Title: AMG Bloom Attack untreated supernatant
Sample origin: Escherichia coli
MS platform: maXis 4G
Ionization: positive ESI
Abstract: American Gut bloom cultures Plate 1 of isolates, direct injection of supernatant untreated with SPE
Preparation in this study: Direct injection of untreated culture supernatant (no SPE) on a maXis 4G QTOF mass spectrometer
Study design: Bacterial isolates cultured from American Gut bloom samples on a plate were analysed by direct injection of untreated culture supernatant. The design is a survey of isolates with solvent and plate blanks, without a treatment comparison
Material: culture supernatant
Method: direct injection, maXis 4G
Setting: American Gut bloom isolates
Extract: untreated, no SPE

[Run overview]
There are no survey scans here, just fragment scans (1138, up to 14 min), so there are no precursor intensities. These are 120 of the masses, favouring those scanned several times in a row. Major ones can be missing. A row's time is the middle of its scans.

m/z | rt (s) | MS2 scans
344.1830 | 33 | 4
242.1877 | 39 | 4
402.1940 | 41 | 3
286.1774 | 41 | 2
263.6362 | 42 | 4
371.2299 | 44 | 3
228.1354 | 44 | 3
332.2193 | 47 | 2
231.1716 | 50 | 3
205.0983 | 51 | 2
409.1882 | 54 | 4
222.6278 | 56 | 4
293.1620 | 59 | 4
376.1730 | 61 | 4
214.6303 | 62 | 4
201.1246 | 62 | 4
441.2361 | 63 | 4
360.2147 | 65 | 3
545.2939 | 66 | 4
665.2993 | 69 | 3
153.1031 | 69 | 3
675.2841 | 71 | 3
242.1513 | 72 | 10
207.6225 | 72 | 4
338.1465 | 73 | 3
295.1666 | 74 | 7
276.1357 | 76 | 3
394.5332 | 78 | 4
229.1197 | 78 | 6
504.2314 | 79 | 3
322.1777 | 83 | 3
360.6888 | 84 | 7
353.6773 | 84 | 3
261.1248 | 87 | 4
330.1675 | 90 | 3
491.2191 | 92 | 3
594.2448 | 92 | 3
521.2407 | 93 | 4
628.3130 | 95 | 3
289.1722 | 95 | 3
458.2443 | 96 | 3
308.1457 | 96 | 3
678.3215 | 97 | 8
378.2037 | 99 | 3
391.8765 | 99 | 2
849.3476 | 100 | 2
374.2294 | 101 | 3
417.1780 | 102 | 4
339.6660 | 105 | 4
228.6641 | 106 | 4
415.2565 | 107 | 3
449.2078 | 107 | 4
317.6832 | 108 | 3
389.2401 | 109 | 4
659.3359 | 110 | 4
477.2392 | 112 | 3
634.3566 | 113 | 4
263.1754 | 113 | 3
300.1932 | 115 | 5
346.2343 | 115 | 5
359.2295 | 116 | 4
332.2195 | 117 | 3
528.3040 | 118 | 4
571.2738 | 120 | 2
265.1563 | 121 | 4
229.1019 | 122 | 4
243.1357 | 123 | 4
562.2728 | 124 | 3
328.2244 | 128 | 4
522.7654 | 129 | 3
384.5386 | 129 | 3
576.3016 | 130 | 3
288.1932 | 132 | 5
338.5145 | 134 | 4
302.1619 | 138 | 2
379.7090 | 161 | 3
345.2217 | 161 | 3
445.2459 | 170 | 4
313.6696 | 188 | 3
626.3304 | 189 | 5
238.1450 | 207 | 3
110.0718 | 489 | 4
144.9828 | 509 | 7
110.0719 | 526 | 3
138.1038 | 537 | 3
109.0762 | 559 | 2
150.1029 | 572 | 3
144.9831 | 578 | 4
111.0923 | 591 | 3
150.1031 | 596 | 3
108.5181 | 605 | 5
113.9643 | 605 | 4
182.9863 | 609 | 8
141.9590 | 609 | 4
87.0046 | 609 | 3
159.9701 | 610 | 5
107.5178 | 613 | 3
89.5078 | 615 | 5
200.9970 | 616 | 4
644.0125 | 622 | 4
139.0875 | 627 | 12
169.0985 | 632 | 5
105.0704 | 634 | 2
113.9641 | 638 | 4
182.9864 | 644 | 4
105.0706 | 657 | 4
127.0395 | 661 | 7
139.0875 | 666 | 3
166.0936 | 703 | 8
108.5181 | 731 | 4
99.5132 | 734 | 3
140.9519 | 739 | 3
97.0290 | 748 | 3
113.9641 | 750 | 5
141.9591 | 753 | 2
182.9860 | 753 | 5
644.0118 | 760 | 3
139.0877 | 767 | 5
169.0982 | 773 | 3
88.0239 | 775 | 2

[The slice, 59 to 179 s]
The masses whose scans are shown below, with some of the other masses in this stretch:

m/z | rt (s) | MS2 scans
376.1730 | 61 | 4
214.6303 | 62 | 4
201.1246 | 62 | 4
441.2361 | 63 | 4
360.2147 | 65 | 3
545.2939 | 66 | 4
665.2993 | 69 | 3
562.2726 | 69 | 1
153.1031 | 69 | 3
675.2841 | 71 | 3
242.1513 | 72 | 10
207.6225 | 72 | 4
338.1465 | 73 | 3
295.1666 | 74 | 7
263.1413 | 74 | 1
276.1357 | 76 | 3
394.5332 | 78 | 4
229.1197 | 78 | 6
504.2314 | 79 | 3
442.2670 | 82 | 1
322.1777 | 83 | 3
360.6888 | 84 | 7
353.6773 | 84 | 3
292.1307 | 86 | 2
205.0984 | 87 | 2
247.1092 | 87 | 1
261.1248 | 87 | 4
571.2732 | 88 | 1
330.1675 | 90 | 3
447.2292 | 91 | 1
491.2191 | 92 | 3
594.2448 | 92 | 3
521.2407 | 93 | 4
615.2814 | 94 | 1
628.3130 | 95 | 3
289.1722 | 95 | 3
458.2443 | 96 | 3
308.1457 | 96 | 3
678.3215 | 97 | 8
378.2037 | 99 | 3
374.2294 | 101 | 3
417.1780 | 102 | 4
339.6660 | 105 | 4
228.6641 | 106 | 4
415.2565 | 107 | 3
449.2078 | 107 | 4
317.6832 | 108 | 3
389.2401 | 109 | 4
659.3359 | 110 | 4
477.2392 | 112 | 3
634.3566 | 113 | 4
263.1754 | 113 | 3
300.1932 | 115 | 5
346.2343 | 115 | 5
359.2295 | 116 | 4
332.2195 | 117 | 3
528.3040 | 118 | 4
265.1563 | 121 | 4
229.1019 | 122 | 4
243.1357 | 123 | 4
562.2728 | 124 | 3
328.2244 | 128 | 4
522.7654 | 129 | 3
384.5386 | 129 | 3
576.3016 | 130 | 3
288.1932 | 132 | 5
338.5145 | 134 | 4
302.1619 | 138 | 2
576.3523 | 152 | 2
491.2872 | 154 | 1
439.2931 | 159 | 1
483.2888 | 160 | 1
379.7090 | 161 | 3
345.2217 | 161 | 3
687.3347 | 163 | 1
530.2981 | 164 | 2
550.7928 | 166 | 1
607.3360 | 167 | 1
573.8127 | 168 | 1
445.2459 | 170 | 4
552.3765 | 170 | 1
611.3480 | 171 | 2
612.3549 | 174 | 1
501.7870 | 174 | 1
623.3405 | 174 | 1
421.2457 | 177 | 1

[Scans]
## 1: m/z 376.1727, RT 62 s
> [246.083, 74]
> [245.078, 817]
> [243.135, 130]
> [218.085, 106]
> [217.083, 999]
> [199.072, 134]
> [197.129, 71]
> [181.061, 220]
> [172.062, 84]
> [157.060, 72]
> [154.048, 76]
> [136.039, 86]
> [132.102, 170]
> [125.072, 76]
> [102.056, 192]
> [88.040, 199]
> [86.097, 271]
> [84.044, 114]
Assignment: Tentatively Asp-Ile-Glu, CCC(C)C(NC(=O)C(N)CC(=O)O)C(=O)NC(CCC(=O)O)C(=O)O or a related isomer (C15H25N3O8, [M+H]+). Class: Polypeptides.
Peak formulas, by exact mass: 245.078 C9H13N2O6+ (loss of C6H13NO2); 243.135 C11H19N2O4+ (loss of C4H7NO4); 217.083 C8H13N2O5+ (loss of C7H13NO3); 199.072 C8H11N2O4+ (loss of C7H15NO4); 197.129 C10H17N2O2+ (loss of C5H9NO6); 181.061 C8H9N2O3+ (loss of C7H17NO5); 172.062 C7H10NO4+; 136.039 C7H6NO2+; 132.102 C6H14NO2+; 125.072 C6H9N2O+; 102.056 C4H8NO2+; 88.040 C3H6NO2+; 86.097 C5H12N+; 84.044 C4H6NO+

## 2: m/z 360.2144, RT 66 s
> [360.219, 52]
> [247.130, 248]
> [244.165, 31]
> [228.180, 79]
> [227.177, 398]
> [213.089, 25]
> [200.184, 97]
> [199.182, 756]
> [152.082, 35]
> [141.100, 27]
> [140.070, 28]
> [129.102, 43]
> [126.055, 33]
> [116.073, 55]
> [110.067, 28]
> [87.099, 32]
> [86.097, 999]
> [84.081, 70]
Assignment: Ion C16H30N3O6+, likely [M+H]+ of C16H29N3O6; structure open.
Peak formulas, by exact mass: 247.130 C10H19N2O5+ (loss of C6H11NO); 227.177 C12H23N2O2+ (loss of C4H7NO4); 199.182 C11H23N2O+ (loss of C5H7NO5); 129.102 C6H13N2O+; 86.097 C5H12N+; 84.081 C5H10N+
Ranked candidates for C16H29N3O6 [M+H]+: Ile-Ile-Asp, CCC(C)C(N)C(=O)NC(C(=O)NC(CC(=O)O)C(=O)O)C(C)CC 0.11; Ile-Leu-Asp, CCC(C)C(N)C(=O)NC(CC(C)C)C(=O)NC(CC(=O)O)C(=O)O 0.09; Leu-Ile-Asp, CCC(C)C(NC(=O)C(N)CC(C)C)C(=O)NC(CC(=O)O)C(=O)O 0.08; Leu-Leu-Asp, CC(C)CC(N)C(=O)NC(CC(C)C)C(=O)NC(CC(=O)O)C(=O)O 0.06; none of these 0.66

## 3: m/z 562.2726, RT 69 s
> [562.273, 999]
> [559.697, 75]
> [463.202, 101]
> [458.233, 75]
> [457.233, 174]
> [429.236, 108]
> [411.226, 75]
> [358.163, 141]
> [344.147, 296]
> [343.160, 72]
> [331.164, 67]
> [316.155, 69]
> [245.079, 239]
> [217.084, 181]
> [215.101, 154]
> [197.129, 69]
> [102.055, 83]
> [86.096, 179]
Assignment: Ion C23H40N5O11+, likely [M+H]+ of C23H39N5O11; structure open. A better scan would help confirm this.
Peak formulas, by exact mass: 562.273 precursor; 463.202 C18H31N4O10+ (loss of C5H9NO); 457.233 C20H33N4O8+ (loss of C3H7NO3); 358.163 C15H24N3O7+; 344.147 C14H22N3O7+; 245.079 C9H13N2O6+; 217.084 C8H13N2O5+; 215.101 C7H13N5O3+•; 197.129 C10H17N2O2+; 102.055 C4H8NO2+

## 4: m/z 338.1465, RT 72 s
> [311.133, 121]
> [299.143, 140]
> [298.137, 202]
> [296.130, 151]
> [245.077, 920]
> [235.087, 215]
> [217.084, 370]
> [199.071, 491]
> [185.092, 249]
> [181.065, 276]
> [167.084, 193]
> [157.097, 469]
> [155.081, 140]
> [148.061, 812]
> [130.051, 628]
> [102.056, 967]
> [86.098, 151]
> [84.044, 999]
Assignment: By mass alone: 102.056 C4H8NO2+, 84.044 C4H6NO+. Often a marker: 84.044 (glutamate or glutamine fragment); isomers are possible. No confident formula. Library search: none.

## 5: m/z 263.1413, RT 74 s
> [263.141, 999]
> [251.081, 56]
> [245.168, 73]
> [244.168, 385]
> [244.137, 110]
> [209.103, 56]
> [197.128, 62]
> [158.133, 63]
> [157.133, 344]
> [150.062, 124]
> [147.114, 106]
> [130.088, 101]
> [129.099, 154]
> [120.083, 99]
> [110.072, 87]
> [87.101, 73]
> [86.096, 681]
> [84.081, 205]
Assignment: By mass alone: 86.096 C5H12N+, 84.081 C5H10N+. Often a marker: 86.096 (leucine or isoleucine immonium), 84.081 (lysine or pipecolate immonium); isomers are possible. No confident formula. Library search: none.

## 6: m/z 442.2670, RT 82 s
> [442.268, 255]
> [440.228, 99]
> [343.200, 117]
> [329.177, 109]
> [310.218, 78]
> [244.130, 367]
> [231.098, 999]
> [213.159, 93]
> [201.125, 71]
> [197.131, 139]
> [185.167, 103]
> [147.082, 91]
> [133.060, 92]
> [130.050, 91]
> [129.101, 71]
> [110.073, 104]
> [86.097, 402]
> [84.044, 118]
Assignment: Ion C20H36N5O6+, likely [M+H]+ of C20H35N5O6; structure open. A better scan would help confirm this.
Peak formulas, by exact mass: 442.268 precursor; 343.200 C15H27N4O5+ (loss of C5H9NO); 244.130 C10H18N3O4+ (loss of C10H18N2O2); 231.098 C9H15N2O5+; 201.125 C9H17N2O3+; 147.082 C10H11O+; 130.050 C5H8NO3+; 86.097 C5H12N+; 84.044 C4H6NO+

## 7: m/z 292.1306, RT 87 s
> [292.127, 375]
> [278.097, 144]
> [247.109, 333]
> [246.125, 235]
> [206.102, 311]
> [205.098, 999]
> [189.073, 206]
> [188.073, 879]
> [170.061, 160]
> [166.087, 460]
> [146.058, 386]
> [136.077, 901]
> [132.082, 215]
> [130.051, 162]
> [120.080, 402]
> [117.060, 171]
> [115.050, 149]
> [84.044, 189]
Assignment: Tentatively NC(CO)C(=O)NC(Cc1c[nH]c2ccccc12)C(=O)O or a related isomer (C14H17N3O4, [M+H]+). Class: Carboxylic acids and derivatives.
Peak formulas, by exact mass: 247.109 C13H15N2O3+ (loss of CH3NO); 246.125 C13H16N3O2+ (loss of CH2O2); 205.098 C11H13N2O2+ (loss of C3H5NO2); 170.061 C11H8NO+ (loss of C3H10N2O3); 166.087 C9H12NO2+ (loss of C5H6N2O2); 136.077 C8H10NO+ (loss of C6H8N2O3); 132.082 C9H10N+ (loss of C5H8N2O4); 130.051 C5H8NO3+ (loss of C9H10N2O); 120.080 C8H10N+ (loss of C6H8N2O4); 115.050 C4H7N2O2+ (loss of C10H11NO2); 84.044 C4H6NO+

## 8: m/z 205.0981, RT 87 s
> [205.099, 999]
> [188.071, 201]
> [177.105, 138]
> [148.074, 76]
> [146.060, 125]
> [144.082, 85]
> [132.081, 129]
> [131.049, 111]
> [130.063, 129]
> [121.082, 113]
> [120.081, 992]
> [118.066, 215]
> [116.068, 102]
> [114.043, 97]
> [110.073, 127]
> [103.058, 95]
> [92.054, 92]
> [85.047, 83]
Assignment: Ion C11H13N2O2+, likely [M+H]+ of C11H12N2O2; structure open.
Peak formulas, by exact mass: 205.099 precursor; 188.071 C11H10NO2+ (loss of NH3); 146.060 C9H8NO+ (loss of C2H5NO); 144.082 C10H10N+ (loss of CH3NO2); 132.081 C9H10N+ (loss of C2H3NO2); 131.049 C9H7O+ (loss of C2H6N2O); 120.081 C8H10N+ (loss of C3H3NO2); 118.066 C8H8N+ (loss of C3H5NO2)

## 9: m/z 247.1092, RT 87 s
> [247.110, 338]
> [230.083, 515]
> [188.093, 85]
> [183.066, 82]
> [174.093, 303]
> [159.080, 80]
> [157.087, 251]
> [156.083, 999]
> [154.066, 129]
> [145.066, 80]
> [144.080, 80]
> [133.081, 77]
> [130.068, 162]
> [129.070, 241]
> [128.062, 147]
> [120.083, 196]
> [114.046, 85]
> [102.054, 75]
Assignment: Best ion formula, uncertain: C13H15N2O3+.

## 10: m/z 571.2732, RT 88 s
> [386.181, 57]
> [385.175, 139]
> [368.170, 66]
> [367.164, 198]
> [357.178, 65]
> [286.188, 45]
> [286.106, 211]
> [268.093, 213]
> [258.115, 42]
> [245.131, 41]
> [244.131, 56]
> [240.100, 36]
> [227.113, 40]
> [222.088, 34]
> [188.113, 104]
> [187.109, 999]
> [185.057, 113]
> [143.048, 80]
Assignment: Ion C24H39N6O10+, likely [M+H]+ of C24H38N6O10; structure open.
Peak formulas, by exact mass: 367.164 C16H23N4O6+; 286.188 C12H24N5O3+; 268.093 C11H14N3O5+; 258.115 C15H16NO3+; 245.131 C14H17N2O2+; 244.131 C10H18N3O4+; 187.109 C8H15N2O3+

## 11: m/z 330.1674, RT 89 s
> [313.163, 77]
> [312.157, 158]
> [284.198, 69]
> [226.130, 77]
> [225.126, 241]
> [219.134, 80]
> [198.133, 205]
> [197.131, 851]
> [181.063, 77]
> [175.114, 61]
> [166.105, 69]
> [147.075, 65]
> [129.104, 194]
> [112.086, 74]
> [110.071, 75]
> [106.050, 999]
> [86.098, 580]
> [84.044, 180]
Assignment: Best ion formula, uncertain: C14H24N3O6+. A better scan would help confirm this.
Peak formulas, by exact mass: 312.157 C14H22N3O5+ (loss of H2O); 219.134 C9H19N2O4+ (loss of C5H5NO2); 106.050 C3H8NO3+; 86.098 C5H12N+; 84.044 C4H6NO+

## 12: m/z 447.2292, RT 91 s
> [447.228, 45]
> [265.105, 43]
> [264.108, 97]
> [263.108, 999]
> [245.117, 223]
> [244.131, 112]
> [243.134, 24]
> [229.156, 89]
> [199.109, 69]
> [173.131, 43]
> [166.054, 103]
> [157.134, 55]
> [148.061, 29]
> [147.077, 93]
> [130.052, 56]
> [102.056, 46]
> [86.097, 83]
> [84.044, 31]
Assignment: Best ion formula, uncertain: C19H35N4O6S+.
Peak formulas, by exact mass: 447.228 precursor; 263.108 C10H19N2O4S+ (loss of C9H16N2O2); 245.117 C15H17O3+; 244.131 C10H18N3O4+; 229.156 C11H21N2O3+; 199.109 C9H15N2O3+; 166.054 C5H12NO3S+; 157.134 C8H17N2O+; 147.077 C5H11N2O3+; 102.056 C4H8NO2+; 86.097 C5H12N+

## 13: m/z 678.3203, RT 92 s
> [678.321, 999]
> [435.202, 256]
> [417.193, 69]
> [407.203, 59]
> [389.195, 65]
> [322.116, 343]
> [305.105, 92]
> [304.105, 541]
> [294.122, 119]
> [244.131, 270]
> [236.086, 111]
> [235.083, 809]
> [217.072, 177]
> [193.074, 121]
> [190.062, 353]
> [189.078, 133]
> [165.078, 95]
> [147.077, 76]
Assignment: Best ion formula, uncertain: C29H44N9O10+.
Peak formulas, by exact mass: 678.321 precursor; 193.074 C8H9N4O2+; 190.062 C9H8N3O2+; 189.078 C9H9N4O+; 165.078 C7H9N4O+; 147.077 C5H11N2O3+

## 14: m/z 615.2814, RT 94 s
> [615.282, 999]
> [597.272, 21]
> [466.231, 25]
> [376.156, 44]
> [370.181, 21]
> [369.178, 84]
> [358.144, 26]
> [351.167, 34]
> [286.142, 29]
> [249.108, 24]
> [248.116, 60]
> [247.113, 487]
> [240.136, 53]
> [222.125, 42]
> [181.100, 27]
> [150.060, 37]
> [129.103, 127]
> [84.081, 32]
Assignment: Ion C26H43N6O9S+, likely [M+H]+ of C26H42N6O9S; structure open.
Peak formulas, by exact mass: 615.282 precursor; 597.272 C26H41N6O8S+ (loss of H2O); 369.178 C16H25N4O6+; 286.142 C12H20N3O5+; 240.136 C11H18N3O3+; 222.125 C11H16N3O2+; 150.060 C5H12NO2S+; 129.103 C6H13N2O+; 84.081 C5H10N+

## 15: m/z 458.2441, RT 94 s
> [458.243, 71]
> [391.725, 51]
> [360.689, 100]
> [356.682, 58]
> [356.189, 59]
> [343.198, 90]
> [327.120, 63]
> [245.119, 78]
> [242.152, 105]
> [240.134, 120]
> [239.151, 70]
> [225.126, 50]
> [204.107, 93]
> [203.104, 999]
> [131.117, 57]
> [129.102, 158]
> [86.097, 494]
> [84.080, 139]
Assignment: By mass alone: 86.097 C5H12N+, 84.080 C5H10N+. Often a marker: 86.097 (leucine or isoleucine immonium); isomers are possible. No confident formula. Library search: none.

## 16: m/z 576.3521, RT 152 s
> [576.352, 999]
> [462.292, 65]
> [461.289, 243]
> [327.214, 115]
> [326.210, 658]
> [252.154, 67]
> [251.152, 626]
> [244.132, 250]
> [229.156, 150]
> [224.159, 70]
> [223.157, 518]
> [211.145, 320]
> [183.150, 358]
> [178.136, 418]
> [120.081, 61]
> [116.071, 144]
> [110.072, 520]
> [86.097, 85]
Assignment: Ion C28H46N7O6+, likely [M+H]+ of C28H45N7O6; structure open. Class: Polypeptides.
Peak formulas, by exact mass: 576.352 precursor; 251.152 C12H19N4O2+; 244.132 C11H14N7+; 229.156 C11H21N2O3+; 211.145 C11H19N2O2+; 183.150 C10H19N2O+; 120.081 C8H10N+; 116.071 C5H10NO2+; 110.072 C5H8N3+; 86.097 C5H12N+
Ranked candidates for C28H45N7O6 [M+H]+: CC(C)CC(NC(=O)C1CCCN1C(=O)C(CC(C)C)NC(=O)C(N)Cc1cnc[nH]1)C(=O)N1CCCC1C(=O)O 0.13; CCC(C)C(NC(=O)C1CCCN1C(=O)C(NC(=O)C(N)Cc1cnc[nH]1)C(C)CC)C(=O)N1CCCC1C(=O)O (in silico) 0.04; CCC(C)C(NC(=O)C(N)Cc1cnc[nH]1)C(=O)N1CCCC1C(=O)NC(CC(C)C)C(=O)N1CCCC1C(=O)O (in silico) 0.03; none of these 0.80

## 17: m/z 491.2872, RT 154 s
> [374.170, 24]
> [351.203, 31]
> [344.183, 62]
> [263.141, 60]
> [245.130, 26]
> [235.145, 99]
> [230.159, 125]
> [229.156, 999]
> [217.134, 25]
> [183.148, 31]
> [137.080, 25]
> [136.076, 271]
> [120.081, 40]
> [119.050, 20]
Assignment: Ion C25H39N4O6+, likely [M+H]+ of C25H38N4O6; structure open. Class: Carboxylic acids and derivatives.
Peak formulas, by exact mass: 344.183 C15H26N3O6+ (loss of C10H13N); 263.141 C14H19N2O3+; 235.145 C13H19N2O2+; 229.156 C11H21N2O3+; 136.076 C8H10NO+; 120.081 C8H10N+
Ranked candidates for C25H38N4O6 [M+H]+: tyrosyl-l-valyl-l-prolyl-l-leucine, CC(C)CC(NC(=O)C1CCCN1C(=O)C(NC(=O)C(N)Cc1ccc(O)cc1)C(C)C)C(=O)O 0.46; CCC(C)C(NC(=O)C1CCCN1C(=O)C(NC(=O)C(N)Cc1ccc(O)cc1)C(C)C)C(=O)O (in silico) 0.09; none of these 0.45

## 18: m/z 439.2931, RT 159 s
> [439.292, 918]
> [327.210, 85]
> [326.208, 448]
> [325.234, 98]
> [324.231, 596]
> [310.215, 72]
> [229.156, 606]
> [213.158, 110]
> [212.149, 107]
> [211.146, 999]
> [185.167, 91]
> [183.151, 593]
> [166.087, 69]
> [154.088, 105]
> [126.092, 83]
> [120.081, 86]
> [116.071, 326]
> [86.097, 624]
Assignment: Ion C22H39N4O5+, likely [M+H]+ of C22H38N4O5; structure open. Class: Polypeptides.
Peak formulas, by exact mass: 439.292 precursor; 326.208 C16H28N3O4+ (loss of C6H11NO); 310.215 C16H28N3O3+ (loss of C6H11NO2); 229.156 C11H21N2O3+; 211.146 C11H19N2O2+; 183.151 C10H19N2O+; 166.087 C9H12NO2+; 126.092 C7H12NO+; 120.081 C8H10N+; 116.071 C5H10NO2+; 86.097 C5H12N+
Ranked candidates for C22H38N4O5 [M+H]+: CC(C)CC(N)C(=O)N1CCCC1C(=O)NC(CC(C)C)C(=O)N1CCCC1C(=O)O (in silico) 0.07; CCC(C)C(N)C(=O)N1CCCC1C(=O)NC(CC(C)C)C(=O)N1CCCC1C(=O)O (in silico) 0.04; CCC(C)C(NC(=O)C1CCCN1C(=O)C(N)CC(C)C)C(=O)N1CCCC1C(=O)O (in silico) 0.03; none of these 0.86

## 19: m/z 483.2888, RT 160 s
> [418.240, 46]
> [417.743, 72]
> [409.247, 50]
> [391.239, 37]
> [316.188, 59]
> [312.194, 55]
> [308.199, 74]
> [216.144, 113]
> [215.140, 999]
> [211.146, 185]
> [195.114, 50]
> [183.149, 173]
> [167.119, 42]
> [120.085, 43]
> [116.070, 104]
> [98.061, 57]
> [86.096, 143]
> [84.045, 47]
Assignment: By mass alone: 116.070 C5H10NO2+, 98.061 C5H8NO+, 86.096 C5H12N+. Formula candidates: C25H43N2O5S+, score 0.11. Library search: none.

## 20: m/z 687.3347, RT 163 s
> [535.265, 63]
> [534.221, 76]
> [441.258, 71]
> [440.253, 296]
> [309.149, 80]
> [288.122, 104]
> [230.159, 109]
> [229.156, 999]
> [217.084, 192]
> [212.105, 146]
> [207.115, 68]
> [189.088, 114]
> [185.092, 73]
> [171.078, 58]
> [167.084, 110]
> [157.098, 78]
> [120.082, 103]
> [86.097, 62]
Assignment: By mass alone: 120.082 C8H10N+, 86.097 C5H12N+. No confident formula. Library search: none.

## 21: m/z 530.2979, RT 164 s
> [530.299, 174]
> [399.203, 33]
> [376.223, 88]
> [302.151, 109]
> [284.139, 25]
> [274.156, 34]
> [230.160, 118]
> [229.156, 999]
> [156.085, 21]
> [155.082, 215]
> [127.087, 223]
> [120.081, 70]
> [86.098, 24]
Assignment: Ion C27H40N5O6+, likely [M+H]+ of C27H39N5O6; structure open. Class: Polypeptides.
Peak formulas, by exact mass: 530.299 precursor; 302.151 C16H20N3O3+; 229.156 C11H21N2O3+; 155.082 C7H11N2O2+; 127.087 C6H11N2O+; 120.081 C8H10N+
Ranked candidates for C27H39N5O6 [M+H]+: CCC(C)C(NC(=O)C1CCCN1C(=O)C(Cc1ccccc1)NC(=O)C1CCCN1C(=O)CN)C(=O)O 0.49; CC(C)CC(NC(=O)C1CCCN1C(=O)C(Cc1ccccc1)NC(=O)C1CCCN1C(=O)CN)C(=O)O 0.21; none of these 0.30

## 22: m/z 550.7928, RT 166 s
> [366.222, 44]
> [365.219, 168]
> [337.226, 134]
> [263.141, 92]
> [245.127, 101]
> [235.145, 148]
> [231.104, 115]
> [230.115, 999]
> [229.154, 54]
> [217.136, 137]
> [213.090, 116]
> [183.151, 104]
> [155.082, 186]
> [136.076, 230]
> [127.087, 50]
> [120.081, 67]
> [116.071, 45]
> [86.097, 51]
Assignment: By mass alone: 136.076 C8H10NO+, 120.081 C8H10N+, 86.097 C5H12N+. Often a marker: 136.076 (tyrosine immonium); isomers are possible. No confident formula. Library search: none.

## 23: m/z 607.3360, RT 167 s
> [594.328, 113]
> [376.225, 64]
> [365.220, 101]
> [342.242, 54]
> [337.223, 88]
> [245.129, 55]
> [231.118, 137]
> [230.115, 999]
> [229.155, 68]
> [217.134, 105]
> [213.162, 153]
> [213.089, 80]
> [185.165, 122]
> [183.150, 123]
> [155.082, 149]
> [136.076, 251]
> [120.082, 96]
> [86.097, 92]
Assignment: By mass alone: 120.082 C8H10N+, 86.097 C5H12N+. No confident formula. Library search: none.

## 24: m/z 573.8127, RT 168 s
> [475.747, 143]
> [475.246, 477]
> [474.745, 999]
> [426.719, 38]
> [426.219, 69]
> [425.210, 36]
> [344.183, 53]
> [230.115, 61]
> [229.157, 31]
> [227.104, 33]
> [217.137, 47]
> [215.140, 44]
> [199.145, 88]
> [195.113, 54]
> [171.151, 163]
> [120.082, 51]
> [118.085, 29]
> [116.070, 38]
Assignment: By mass alone: 171.151 C9H19N2O+, 120.082 C8H10N+. No confident formula. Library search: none.

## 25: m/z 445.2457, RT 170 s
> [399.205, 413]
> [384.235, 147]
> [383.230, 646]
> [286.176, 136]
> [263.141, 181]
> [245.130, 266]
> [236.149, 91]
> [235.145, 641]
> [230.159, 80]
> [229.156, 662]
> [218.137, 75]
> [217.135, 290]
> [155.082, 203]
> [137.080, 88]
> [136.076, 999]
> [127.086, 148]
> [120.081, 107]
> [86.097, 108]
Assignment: Losses from the precursor: C2H6O to 399.205. By mass alone: 120.081 C8H10N+, 86.097 C5H12N+. Formula candidates: C23H33N4O5+, score 0.09. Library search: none.

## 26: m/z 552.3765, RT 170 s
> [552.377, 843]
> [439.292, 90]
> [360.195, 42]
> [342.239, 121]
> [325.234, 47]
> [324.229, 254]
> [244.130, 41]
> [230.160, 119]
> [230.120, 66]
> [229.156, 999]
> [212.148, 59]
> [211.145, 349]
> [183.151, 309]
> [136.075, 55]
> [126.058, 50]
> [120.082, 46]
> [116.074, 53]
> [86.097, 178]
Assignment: Ion C28H50N5O6+, likely [M+H]+ of C28H49N5O6; structure open.
Peak formulas, by exact mass: 552.377 precursor; 439.292 C22H39N4O5+ (loss of C6H11NO); 342.239 C17H32N3O4+; 324.229 C17H30N3O3+; 244.130 C10H18N3O4+; 229.156 C11H21N2O3+; 211.145 C11H19N2O2+; 183.151 C10H19N2O+; 120.082 C8H10N+; 86.097 C5H12N+
Ranked candidates for C28H49N5O6 [M+H]+: CCC(C)C(N)C(=O)N1CCCC1C(=O)NC(C(=O)N1CCCC1C(=O)NC(C(=O)O)C(C)CC)C(C)CC (in silico) 0.10; CC(C)CC(N)C(=O)N1CCCC1C(=O)NC(CC(C)C)C(=O)N1CCCC1C(=O)NC(CC(C)C)C(=O)O 0.04; none of these 0.86

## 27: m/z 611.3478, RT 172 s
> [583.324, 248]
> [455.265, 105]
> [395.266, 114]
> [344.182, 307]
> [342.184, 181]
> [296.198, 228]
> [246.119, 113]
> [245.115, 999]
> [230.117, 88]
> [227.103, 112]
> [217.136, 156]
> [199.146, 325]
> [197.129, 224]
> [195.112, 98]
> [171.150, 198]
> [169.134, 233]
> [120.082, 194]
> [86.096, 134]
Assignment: By mass alone: 120.082 C8H10N+, 86.096 C5H12N+. Often a marker: 120.082 (phenylalanine immonium); isomers are possible. No confident formula. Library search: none.

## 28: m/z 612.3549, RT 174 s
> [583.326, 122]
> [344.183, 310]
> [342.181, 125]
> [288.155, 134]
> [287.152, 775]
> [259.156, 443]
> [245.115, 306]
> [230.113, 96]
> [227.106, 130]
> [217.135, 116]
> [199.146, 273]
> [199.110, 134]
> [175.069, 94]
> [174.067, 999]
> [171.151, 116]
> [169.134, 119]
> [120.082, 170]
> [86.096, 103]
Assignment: By mass alone: 120.082 C8H10N+, 86.096 C5H12N+. Often a marker: 120.082 (phenylalanine immonium); isomers are possible. No confident formula. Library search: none.

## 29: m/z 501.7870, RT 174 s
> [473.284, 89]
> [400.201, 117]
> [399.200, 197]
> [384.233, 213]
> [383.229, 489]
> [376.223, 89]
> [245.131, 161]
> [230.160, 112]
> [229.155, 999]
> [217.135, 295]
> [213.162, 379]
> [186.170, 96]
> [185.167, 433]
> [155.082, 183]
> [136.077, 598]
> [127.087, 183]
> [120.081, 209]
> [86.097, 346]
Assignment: By mass alone: 136.077 C8H10NO+, 127.087 C6H11N2O+, 120.081 C8H10N+, 86.097 C5H12N+. Often a marker: 136.077 (tyrosine immonium), 120.081 (phenylalanine immonium), 86.097 (leucine or isoleucine immonium); isomers are possible. No confident formula. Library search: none.

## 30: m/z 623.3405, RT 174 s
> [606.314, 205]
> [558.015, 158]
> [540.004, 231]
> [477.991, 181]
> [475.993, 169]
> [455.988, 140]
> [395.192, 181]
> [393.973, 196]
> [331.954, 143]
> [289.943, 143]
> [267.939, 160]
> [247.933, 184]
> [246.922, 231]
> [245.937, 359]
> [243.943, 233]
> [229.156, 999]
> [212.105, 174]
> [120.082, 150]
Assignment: Ion C29H47N6O9+, likely [M+H]+ of C29H46N6O9; structure open.

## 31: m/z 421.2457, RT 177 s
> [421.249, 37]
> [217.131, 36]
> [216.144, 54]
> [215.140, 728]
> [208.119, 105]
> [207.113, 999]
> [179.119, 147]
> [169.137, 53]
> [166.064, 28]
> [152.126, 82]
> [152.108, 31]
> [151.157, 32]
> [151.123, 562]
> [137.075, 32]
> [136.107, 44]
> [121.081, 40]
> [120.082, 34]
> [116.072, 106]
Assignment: Ion C21H33N4O5+, likely [M+H]+ of C21H32N4O5; structure open. Class: Carboxylic acids and derivatives.
Peak formulas, by exact mass: 421.249 precursor; 215.140 C10H19N2O3+; 207.113 C11H15N2O2+; 179.119 C10H15N2O+; 151.123 C9H15N2+; 116.072 C5H10NO2+

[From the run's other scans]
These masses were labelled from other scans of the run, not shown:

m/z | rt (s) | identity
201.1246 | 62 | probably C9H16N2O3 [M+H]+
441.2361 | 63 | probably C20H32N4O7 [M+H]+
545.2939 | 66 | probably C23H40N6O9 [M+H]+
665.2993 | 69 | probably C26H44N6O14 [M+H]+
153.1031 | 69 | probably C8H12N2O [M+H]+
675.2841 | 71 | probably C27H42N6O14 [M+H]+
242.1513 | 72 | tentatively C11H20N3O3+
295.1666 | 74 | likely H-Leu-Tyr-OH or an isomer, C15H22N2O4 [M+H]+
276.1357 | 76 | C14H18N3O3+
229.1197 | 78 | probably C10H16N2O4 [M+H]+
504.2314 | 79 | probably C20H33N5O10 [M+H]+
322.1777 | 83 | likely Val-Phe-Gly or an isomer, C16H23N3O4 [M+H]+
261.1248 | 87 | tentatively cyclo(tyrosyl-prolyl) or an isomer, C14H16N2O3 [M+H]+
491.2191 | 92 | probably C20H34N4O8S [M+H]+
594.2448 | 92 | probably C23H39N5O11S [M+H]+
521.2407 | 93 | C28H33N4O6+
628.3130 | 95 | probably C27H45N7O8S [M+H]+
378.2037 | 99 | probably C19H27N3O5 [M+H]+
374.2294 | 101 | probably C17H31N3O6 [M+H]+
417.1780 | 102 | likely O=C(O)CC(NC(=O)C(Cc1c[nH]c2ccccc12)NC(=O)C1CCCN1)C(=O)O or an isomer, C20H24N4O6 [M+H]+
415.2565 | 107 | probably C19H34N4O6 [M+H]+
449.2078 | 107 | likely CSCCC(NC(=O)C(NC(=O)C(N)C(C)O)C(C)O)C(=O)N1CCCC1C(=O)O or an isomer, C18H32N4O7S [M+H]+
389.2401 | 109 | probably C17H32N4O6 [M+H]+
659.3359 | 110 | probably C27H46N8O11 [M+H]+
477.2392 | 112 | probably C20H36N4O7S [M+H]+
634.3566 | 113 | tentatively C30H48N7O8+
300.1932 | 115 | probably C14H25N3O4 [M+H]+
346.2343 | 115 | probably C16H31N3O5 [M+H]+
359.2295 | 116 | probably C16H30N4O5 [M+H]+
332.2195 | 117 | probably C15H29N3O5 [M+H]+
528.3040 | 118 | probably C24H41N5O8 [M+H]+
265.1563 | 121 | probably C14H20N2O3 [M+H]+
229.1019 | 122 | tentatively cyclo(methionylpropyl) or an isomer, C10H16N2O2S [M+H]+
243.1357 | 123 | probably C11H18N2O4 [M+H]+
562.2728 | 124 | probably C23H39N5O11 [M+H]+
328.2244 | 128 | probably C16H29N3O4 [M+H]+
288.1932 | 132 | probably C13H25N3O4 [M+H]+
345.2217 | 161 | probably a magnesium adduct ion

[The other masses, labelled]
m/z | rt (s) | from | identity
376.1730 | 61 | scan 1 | tentatively Asp-Ile-Glu or an isomer, C15H25N3O8 [M+H]+
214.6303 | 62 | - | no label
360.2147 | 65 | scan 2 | probably C16H29N3O6 [M+H]+
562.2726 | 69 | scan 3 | probably C23H39N5O11 [M+H]+
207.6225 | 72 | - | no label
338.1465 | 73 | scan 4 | no label
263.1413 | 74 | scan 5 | no label
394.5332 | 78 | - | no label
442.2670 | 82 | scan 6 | probably C20H35N5O6 [M+H]+
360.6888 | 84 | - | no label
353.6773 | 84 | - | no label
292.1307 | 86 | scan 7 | tentatively NC(CO)C(=O)NC(Cc1c[nH]c2ccccc12)C(=O)O or an isomer, C14H17N3O4 [M+H]+
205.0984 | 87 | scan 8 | probably C11H12N2O2 [M+H]+
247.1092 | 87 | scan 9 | tentatively C13H15N2O3+
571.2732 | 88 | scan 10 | probably C24H38N6O10 [M+H]+
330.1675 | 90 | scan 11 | tentatively C14H24N3O6+
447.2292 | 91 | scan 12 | tentatively C19H35N4O6S+
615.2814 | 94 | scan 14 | probably C26H42N6O9S [M+H]+
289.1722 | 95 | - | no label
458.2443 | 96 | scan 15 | no label
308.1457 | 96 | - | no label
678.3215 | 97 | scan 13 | tentatively C29H44N9O10+
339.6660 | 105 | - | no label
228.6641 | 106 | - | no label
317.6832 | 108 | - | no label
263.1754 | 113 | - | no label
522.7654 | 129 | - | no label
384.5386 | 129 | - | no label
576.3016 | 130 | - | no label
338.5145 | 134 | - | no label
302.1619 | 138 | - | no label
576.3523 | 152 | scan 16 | probably C28H45N7O6 [M+H]+
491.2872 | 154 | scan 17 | probably C25H38N4O6 [M+H]+
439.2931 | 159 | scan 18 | probably C22H38N4O5 [M+H]+
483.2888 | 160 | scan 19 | no label
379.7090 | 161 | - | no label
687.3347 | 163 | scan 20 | no label
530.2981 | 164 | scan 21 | probably C27H39N5O6 [M+H]+
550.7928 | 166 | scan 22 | no label
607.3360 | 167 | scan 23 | no label
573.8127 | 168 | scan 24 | no label
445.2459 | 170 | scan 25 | no label
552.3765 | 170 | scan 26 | probably C28H49N5O6 [M+H]+
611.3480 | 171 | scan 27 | no label
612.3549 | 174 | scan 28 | no label
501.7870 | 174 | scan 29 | no label
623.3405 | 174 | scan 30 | probably C29H46N6O9 [M+H]+
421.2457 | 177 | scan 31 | probably C21H32N4O5 [M+H]+